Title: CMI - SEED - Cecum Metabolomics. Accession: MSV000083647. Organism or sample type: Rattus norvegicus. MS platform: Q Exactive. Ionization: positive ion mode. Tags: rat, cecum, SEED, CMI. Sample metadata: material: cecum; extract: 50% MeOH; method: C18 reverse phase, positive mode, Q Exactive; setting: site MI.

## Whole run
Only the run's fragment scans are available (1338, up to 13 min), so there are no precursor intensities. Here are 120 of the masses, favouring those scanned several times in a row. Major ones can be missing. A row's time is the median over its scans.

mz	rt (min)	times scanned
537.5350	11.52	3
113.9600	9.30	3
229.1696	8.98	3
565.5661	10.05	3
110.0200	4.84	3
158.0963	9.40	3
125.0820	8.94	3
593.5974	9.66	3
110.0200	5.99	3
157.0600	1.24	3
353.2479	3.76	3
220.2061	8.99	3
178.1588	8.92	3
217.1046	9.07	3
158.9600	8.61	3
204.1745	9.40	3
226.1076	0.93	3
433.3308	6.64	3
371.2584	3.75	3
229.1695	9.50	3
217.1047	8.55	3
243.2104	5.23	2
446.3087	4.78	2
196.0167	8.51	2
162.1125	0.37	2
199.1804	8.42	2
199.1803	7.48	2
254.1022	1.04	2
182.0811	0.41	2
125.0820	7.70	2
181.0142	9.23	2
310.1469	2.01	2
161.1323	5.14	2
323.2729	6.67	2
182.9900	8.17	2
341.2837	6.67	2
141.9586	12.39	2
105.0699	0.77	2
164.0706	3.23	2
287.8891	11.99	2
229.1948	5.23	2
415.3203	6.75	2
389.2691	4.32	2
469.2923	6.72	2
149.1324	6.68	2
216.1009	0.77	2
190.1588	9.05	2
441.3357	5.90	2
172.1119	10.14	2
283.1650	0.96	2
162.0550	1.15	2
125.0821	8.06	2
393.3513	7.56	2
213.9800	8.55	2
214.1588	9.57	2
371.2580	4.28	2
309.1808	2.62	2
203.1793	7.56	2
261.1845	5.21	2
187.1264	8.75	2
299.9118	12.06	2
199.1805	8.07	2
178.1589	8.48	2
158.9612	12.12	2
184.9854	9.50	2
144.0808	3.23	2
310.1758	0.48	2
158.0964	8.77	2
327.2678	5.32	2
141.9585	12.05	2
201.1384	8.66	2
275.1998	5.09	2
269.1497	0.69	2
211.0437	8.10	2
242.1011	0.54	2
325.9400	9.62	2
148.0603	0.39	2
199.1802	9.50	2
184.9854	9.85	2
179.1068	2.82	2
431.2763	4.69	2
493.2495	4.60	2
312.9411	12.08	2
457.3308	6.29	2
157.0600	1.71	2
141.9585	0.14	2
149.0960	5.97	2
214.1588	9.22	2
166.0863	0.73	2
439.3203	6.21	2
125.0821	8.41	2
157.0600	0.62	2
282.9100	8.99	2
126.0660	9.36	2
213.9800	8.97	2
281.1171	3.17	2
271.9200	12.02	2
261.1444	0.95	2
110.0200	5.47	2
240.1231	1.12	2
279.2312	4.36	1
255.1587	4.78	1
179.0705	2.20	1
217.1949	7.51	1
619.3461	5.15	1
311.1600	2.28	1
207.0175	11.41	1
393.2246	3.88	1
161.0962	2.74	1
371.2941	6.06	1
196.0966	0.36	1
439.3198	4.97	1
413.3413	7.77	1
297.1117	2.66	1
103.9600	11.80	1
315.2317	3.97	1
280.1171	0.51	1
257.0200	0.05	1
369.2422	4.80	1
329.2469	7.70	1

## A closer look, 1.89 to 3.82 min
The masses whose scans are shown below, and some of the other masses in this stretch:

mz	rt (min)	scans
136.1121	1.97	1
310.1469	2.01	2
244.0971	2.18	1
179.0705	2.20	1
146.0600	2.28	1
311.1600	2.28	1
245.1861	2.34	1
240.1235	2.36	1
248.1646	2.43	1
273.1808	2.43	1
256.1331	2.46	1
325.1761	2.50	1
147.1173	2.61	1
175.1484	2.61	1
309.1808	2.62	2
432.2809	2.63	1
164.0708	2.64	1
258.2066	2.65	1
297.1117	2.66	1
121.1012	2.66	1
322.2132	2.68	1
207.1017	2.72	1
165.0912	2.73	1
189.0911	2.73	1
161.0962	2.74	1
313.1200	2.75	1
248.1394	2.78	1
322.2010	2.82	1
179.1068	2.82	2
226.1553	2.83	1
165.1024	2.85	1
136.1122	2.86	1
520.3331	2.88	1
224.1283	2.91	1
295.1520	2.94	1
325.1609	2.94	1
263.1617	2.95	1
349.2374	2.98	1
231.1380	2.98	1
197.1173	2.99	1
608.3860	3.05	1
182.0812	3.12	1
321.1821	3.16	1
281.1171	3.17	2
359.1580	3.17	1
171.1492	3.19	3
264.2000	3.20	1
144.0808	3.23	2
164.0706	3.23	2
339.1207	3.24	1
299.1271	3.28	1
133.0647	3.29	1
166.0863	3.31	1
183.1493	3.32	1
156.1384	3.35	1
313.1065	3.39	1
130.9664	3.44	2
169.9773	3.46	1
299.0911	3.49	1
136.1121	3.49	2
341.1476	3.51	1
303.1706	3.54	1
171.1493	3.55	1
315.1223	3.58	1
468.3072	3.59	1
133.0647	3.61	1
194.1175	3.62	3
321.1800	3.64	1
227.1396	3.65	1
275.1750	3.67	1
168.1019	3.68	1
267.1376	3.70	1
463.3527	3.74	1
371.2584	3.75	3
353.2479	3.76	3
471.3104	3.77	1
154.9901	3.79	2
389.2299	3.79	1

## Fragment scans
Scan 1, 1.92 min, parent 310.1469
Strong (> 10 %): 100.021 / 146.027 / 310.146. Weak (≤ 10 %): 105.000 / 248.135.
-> Likely formula C16H23NO3S ([M+H]+, ion C16H24NO3S+). Class: Carboxylic acids and derivatives.
Ranked candidates for C16H23NO3S [M+H]+: CCC(C)(C)c1ccc(OCC2NC(C(=O)O)CS2)cc1 0.16 | Cc1ccc(C(C)(C)C)c(OCC2NC(C(=O)O)CS2)c1 0.04 | none of these 0.80
Annotated peaks: 310.146 precursor | 146.027 C5H8NO2S+ | 105.000 C3H5O2S+ | 100.021 C4H6NS+

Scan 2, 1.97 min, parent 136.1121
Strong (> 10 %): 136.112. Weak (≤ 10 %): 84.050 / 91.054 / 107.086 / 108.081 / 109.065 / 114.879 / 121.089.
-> Composition C9H14N+; not identified further.
Annotated peaks: 136.112 precursor | 121.089 C8H11N+• | 108.081 C7H10N+ (loss of C2H4) | 107.086 C8H11+ (loss of CH3N) | 91.054 C7H7+ (loss of C2H7N)

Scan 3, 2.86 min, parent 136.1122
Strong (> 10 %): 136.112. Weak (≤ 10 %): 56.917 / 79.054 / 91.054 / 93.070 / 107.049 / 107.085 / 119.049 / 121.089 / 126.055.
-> Composition C9H14N+; not identified further.
Annotated peaks: 136.112 precursor | 121.089 C8H11N+• | 107.085 C8H11+ (loss of CH3N) | 93.070 C7H9+ (loss of C2H5N) | 91.054 C7H7+ (loss of C2H7N) | 79.054 C6H7+ (loss of C3H7N)

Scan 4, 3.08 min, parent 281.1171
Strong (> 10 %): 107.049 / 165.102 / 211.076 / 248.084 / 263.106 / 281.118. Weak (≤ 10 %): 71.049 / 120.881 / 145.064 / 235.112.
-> Composition C18H17O3+; not identified further.
Annotated peaks: 281.118 precursor | 263.106 C18H15O2+ (loss of H2O) | 248.084 C17H12O2+• | 235.112 C17H15O+ (loss of CH2O2) | 211.076 C14H11O2+ (loss of C4H6O) | 145.064 C10H9O+ | 107.049 C7H7O+ | 71.049 C4H7O+

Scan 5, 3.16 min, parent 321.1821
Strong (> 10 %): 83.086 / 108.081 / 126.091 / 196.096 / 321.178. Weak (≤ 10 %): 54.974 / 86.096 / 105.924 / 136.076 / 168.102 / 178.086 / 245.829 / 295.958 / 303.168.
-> Tentative composition C17H25N2O4+.
Annotated peaks: 321.178 precursor | 196.096 C10H14NO3+ | 178.086 C10H12NO2+ | 168.102 C9H14NO2+ | 136.076 C8H10NO+ | 126.091 C7H12NO+ | 108.081 C7H10N+ | 86.096 C5H12N+ | 83.086 C6H11+

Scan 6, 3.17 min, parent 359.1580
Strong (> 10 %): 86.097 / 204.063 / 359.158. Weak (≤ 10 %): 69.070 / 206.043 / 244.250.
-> Likely formula C17H24N2O5 ([M+Na]+, ion C17H24N2NaO5+). A better scan would help confirm this.
Annotated peaks: 359.158 precursor | 206.043 C8H9NNaO4+ | 204.063 C9H11NNaO3+ | 86.097 C5H12N+ | 69.070 C5H9+

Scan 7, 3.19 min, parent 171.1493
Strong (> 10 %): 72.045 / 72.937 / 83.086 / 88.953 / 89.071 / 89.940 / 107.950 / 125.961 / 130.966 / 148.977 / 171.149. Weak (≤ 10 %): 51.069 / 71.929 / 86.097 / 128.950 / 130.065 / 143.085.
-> Tentative composition C9H19N2O+. Some main peaks are unassigned, so the spectrum may be mixed.

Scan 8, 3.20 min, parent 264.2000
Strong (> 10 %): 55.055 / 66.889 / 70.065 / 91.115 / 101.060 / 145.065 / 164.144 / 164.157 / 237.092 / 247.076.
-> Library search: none. No formula scored well. Low-mass fragments fit 55.055 C4H7+.

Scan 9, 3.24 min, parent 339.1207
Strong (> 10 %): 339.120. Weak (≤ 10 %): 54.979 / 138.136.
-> Tentative composition C18H20NaO5+. Another ion of the same compound would help confirm this.

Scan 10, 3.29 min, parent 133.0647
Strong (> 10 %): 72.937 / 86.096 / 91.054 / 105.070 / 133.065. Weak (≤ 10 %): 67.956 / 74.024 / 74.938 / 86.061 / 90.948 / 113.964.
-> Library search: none. No formula scored well. Losses from the precursor: CO to 105.070, C2H2O to 91.054. Low-mass fragments fit 105.070 C8H9+, 91.054 C7H7+, 86.096 C5H12N+.

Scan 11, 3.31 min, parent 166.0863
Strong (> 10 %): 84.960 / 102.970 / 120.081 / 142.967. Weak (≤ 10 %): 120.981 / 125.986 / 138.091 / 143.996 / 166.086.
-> Composition C9H12NO2+; not identified further. Some main peaks are unassigned, so the spectrum may be mixed.

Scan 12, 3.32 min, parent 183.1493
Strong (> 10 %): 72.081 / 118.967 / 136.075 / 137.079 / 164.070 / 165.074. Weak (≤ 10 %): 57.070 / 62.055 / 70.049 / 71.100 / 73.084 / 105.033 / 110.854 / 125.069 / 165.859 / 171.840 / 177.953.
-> Composition C10H19N2O+; not identified further. Some main peaks are unassigned, so the spectrum may be mixed.

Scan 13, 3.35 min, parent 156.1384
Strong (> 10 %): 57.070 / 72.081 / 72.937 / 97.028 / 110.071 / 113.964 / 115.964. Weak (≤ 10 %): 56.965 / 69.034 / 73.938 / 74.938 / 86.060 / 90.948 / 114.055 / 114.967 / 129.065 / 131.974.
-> Likely formula C9H17NO ([M+H]+, ion C9H18NO+).
Annotated peaks: 86.060 C4H8NO+ (loss of C5H10) | 72.081 C4H10N+ (loss of C5H8O) | 57.070 C4H9+ (loss of C5H9NO)

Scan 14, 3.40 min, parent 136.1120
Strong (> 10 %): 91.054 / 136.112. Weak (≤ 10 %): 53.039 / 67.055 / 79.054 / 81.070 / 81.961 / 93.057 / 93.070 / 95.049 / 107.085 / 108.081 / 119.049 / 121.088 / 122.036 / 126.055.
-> Composition C9H14N+; not identified further.
Annotated peaks: 136.112 precursor | 121.088 C8H11N+• | 108.081 C7H10N+ (loss of C2H4) | 107.085 C8H11+ (loss of CH3N) | 93.070 C7H9+ (loss of C2H5N) | 91.054 C7H7+ (loss of C2H7N) | 81.070 C6H9+ (loss of C3H5N) | 79.054 C6H7+ (loss of C3H7N) | 67.055 C5H7+ (loss of C4H7N) | 53.039 C4H5+ (loss of C5H9N)

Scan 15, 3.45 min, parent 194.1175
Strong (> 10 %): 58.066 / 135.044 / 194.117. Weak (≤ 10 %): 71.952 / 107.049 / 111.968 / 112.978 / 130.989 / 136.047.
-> [M]+ of C11H16NO2; best candidate, uncertain: (4-carboxyphenyl)methyl-trimethylazanium, C[N+](C)(C)Cc1ccc(C(=O)O)cc1.
Ranked candidates for C11H16NO2 [M]+: (4-carboxyphenyl)methyl-trimethylazanium, C[N+](C)(C)Cc1ccc(C(=O)O)cc1 0.57 | (3-carboxyphenyl)methyl-trimethylazanium, C[N+](C)(C)Cc1cccc(C(=O)O)c1 0.06 | none of these 0.37
Annotated peaks: 194.117 precursor | 135.044 C8H7O2+ (loss of C3H9N) | 107.049 C7H7O+ (loss of C4H9NO) | 58.066 C3H8N+

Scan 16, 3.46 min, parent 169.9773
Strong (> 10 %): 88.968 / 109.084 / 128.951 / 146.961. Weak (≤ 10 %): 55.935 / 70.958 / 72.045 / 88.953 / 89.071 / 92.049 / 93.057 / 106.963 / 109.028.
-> Likely inorganic or metal-containing ion.

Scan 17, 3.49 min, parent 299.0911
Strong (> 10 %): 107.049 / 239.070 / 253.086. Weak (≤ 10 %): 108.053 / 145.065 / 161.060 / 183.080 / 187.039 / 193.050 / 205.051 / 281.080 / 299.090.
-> Composition C17H15O5+; not identified further.
Annotated peaks: 299.090 precursor | 281.080 C17H13O4+ (loss of H2O) | 253.086 C16H13O3+ (loss of CH2O2) | 239.070 C15H11O3+ (loss of C2H4O2) | 193.050 C10H9O4+ | 107.049 C7H7O+

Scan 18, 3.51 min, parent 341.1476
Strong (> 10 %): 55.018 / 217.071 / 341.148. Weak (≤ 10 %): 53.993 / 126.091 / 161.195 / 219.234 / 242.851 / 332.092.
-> Tentative composition C17H22N2NaO4+. A better scan would help confirm this.
Annotated peaks: 341.148 precursor | 217.071 C10H12NNaO3+• | 126.091 C7H12NO+ | 55.018 C3H3O+

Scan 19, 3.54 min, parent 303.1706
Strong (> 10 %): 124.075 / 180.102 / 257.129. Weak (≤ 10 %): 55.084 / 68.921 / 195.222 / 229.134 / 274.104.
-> Tentative composition C17H23N2O3+. A better scan would help confirm this.
Annotated peaks: 257.129 C15H17N2O2+ (loss of C2H6O) | 229.134 C14H17N2O+ (loss of C3H6O2) | 180.102 C10H14NO2+ | 124.075 C7H10NO+

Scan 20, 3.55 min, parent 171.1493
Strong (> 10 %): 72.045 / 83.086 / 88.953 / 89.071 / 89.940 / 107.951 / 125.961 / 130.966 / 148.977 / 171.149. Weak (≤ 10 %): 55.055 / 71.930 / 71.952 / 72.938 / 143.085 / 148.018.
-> Tentative composition C9H19N2O+.

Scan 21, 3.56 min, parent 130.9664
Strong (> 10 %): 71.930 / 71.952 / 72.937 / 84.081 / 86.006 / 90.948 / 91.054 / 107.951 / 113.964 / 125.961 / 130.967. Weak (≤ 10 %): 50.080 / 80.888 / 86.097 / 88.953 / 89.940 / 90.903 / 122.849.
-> Likely inorganic or metal-containing ion.

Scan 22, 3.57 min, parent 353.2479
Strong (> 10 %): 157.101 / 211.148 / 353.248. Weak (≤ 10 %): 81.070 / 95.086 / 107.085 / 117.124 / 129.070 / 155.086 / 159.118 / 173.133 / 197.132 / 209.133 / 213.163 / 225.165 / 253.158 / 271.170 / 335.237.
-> Tentative composition C24H33O2+.
Annotated peaks: 353.248 precursor | 335.237 C24H31O+ (loss of H2O) | 271.170 C18H23O2+ (loss of C6H10) | 253.158 C18H21O+ | 213.163 C16H21+ | 211.148 C16H19+ | 209.133 C16H17+ | 197.132 C15H17+ | 173.133 C13H17+ | 159.118 C12H15+ | 157.101 C12H13+ | 155.086 C12H11+ | 129.070 C10H9+ | 107.085 C8H11+ | 95.086 C7H11+ | 81.070 C6H9+

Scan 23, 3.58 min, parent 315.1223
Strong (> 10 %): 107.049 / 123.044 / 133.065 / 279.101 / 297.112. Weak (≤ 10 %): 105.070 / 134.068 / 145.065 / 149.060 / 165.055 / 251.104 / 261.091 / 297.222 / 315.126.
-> Likely formula C18H18O5 ([M+H]+, ion C18H19O5+). Class: Furanoid lignans.
Ranked candidates for C18H18O5 [M+H]+: 5-Hydroxyenterolactone, O=C1OCC(Cc2cccc(O)c2)C1Cc1cc(O)cc(O)c1 0.26 | 4'-Hydroxyenterolactone, O=C1OCC(Cc2ccc(O)c(O)c2)C1Cc1cccc(O)c1 0.10 | 4-Hydroxyenterolactone, O=C1OCC(Cc2cccc(O)c2)C1Cc1ccc(O)c(O)c1 0.08 | 6'-Hydroxyenterolactone, O=C1OCC(Cc2cc(O)ccc2O)C1Cc1cccc(O)c1 0.04 | 6-Hydroxyenterolactone, O=C1OCC(Cc2cccc(O)c2)C1Cc1cc(O)ccc1O 0.04 | none of these 0.48
Annotated peaks: 315.126 precursor | 297.112 C18H17O4+ (loss of H2O) | 279.101 C18H15O3+ (loss of 2 H2O) | 165.055 C9H9O3+ | 149.060 C9H9O2+ | 133.065 C9H9O+ | 123.044 C7H7O2+ | 107.049 C7H7O+ | 105.070 C8H9+

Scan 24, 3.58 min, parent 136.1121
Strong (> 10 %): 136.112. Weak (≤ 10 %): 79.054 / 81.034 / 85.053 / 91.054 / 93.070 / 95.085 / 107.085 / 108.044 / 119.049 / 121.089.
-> Composition C9H14N+; not identified further.
Annotated peaks: 136.112 precursor | 121.089 C8H11N+• | 107.085 C8H11+ (loss of CH3N) | 95.085 C7H11+ (loss of C2H3N) | 93.070 C7H9+ (loss of C2H5N) | 91.054 C7H7+ (loss of C2H7N) | 79.054 C6H7+ (loss of C3H7N)

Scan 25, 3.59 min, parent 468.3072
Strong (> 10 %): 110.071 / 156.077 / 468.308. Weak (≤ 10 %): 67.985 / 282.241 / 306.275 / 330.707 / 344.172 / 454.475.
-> Tentative composition C24H42N3O6+.
Annotated peaks: 468.308 precursor | 156.077 C6H10N3O2+ | 110.071 C5H8N3+

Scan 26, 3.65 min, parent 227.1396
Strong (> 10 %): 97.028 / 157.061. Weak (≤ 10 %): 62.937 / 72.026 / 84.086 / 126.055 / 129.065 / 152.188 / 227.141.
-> [M+H]+ of C11H18N2O3; best candidate, uncertain: pentobarbital, CCCC(C)C1(CC)C(=O)NC(=O)NC1=O.
Ranked candidates for C11H18N2O3 [M+H]+: pentobarbital, CCCC(C)C1(CC)C(=O)NC(=O)NC1=O 0.55 | 5-ethyl-5-pentan-3-yl-1,3-diazinane-2,4,6-trione, CCC(CC)C1(CC)C(=O)NC(=O)NC1=O 0.06 | Amobarbital, CCC1(CCC(C)C)C(=O)N=C(O)NC1=O 0.06 | 5-ethyl-1-pentan-2-yl-1,3-diazinane-2,4,6-trione, CCCC(C)N1C(=O)NC(=O)C(CC)C1=O 0.05 | none of these 0.28
Annotated peaks: 227.141 precursor | 157.061 C6H9N2O3+ (loss of C5H10) | 129.065 C5H9N2O2+ (loss of C6H10O) | 126.055 C6H8NO2+ | 97.028 C5H5O2+

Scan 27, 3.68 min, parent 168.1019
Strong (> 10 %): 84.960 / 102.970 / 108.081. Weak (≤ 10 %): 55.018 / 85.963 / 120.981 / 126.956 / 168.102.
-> Tentative composition C9H14NO2+. Some main peaks are unassigned, so the spectrum may be mixed.

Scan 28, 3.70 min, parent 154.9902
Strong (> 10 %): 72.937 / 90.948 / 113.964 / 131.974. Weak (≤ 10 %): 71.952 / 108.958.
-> Likely inorganic or metal-containing ion.

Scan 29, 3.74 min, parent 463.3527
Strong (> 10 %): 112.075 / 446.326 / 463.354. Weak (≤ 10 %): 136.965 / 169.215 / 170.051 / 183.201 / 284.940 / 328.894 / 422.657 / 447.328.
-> Composition C27H47N2O4+; not identified further. A better scan would help confirm this.
Annotated peaks: 463.354 precursor | 446.326 C27H44NO4+ (loss of NH3) | 112.075 C6H10NO+

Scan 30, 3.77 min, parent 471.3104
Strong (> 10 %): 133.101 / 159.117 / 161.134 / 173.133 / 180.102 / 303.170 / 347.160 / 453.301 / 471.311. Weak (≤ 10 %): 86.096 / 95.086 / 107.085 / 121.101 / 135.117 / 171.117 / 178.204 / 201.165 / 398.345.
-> Tentative composition C29H43O5+. Another ion of the same compound would help confirm this. Some main peaks are unassigned, so the spectrum may be mixed.

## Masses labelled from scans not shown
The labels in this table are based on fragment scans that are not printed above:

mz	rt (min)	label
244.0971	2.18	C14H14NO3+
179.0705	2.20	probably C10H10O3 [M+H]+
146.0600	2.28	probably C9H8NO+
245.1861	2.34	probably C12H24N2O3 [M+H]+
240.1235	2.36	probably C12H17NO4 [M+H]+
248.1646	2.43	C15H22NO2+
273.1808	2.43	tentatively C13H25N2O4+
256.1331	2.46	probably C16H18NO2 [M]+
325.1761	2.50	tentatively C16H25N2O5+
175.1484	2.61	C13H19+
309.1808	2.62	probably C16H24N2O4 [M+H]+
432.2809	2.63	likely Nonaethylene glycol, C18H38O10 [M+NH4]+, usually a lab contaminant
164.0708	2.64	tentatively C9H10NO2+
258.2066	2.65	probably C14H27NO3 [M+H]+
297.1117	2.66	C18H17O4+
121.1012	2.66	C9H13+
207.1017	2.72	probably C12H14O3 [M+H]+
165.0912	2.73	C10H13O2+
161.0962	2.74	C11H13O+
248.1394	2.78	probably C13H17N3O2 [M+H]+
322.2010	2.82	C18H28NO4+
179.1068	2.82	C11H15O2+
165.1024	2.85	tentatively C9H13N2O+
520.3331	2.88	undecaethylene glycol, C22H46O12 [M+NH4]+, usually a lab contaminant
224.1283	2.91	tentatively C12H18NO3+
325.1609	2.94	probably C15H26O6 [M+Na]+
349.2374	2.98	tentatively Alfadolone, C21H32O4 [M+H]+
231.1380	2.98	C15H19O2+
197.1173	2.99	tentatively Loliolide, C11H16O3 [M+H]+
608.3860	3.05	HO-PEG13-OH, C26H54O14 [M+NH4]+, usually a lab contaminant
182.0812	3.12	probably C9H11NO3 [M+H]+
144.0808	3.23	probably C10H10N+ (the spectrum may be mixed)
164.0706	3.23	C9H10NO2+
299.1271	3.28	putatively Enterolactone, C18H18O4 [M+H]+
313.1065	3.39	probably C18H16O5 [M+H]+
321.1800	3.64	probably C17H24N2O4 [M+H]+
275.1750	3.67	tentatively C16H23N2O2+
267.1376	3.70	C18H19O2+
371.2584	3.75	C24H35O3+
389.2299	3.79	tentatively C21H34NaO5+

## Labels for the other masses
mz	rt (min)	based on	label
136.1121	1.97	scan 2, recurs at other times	C9H14N+ (perhaps background, or a peak's tail)
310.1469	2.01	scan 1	probably C16H23NO3S [M+H]+
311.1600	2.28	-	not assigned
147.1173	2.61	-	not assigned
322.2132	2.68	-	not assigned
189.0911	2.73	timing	probably [M+H-H2O]+ of the molecule that gives 207.1017 (C12H14O3)
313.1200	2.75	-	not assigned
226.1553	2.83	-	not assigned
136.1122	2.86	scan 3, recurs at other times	C9H14N+ (perhaps background, or a peak's tail)
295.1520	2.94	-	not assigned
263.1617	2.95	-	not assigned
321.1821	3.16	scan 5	tentatively C17H25N2O4+
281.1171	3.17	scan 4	C18H17O3+
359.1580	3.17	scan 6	probably C17H24N2O5 [M+Na]+
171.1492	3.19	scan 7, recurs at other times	tentatively C9H19N2O+ (the spectrum may be mixed) (perhaps background, or a peak's tail)
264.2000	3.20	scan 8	not assigned
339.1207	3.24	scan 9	tentatively C18H20NaO5+
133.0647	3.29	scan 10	not assigned
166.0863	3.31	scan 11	probably C9H12NO2+ (the spectrum may be mixed)
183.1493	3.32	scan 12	probably C10H19N2O+ (the spectrum may be mixed)
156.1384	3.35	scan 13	probably C9H17NO [M+H]+
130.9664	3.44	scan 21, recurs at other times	probably an inorganic or metal-containing ion (perhaps background, or a peak's tail)
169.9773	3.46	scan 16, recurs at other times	probably an inorganic or metal-containing ion (perhaps background, or a peak's tail)
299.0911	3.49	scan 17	C17H15O5+
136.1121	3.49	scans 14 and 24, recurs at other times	C9H14N+ (perhaps background, or a peak's tail)
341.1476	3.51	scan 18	tentatively C17H22N2NaO4+
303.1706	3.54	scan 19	tentatively C17H23N2O3+
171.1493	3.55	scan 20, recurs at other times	tentatively C9H19N2O+ (perhaps background, or a peak's tail)
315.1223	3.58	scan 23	probably C18H18O5 [M+H]+
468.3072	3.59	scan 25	tentatively C24H42N3O6+
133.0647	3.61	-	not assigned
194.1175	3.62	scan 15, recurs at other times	tentatively (4-carboxyphenyl)methyl-trimethylazanium, C11H16NO2 [M]+, usually a lab contaminant (perhaps background, or a peak's tail)
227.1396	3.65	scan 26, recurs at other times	tentatively pentobarbital, C11H18N2O3 [M+H]+ (perhaps background, or a peak's tail)
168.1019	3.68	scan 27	tentatively C9H14NO2+ (the spectrum may be mixed)
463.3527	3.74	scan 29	probably C27H47N2O4+
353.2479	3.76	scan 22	tentatively C24H33O2+
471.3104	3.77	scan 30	tentatively C29H43O5+ (the spectrum may be mixed)
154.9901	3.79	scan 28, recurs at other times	probably an inorganic or metal-containing ion (perhaps background, or a peak's tail)

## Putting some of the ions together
- At 2.72 min, 2 masses probably come from one molecule, C12H14O3: 207.1017 [M+H]+ and 189.0911 [M+H-H2O]+.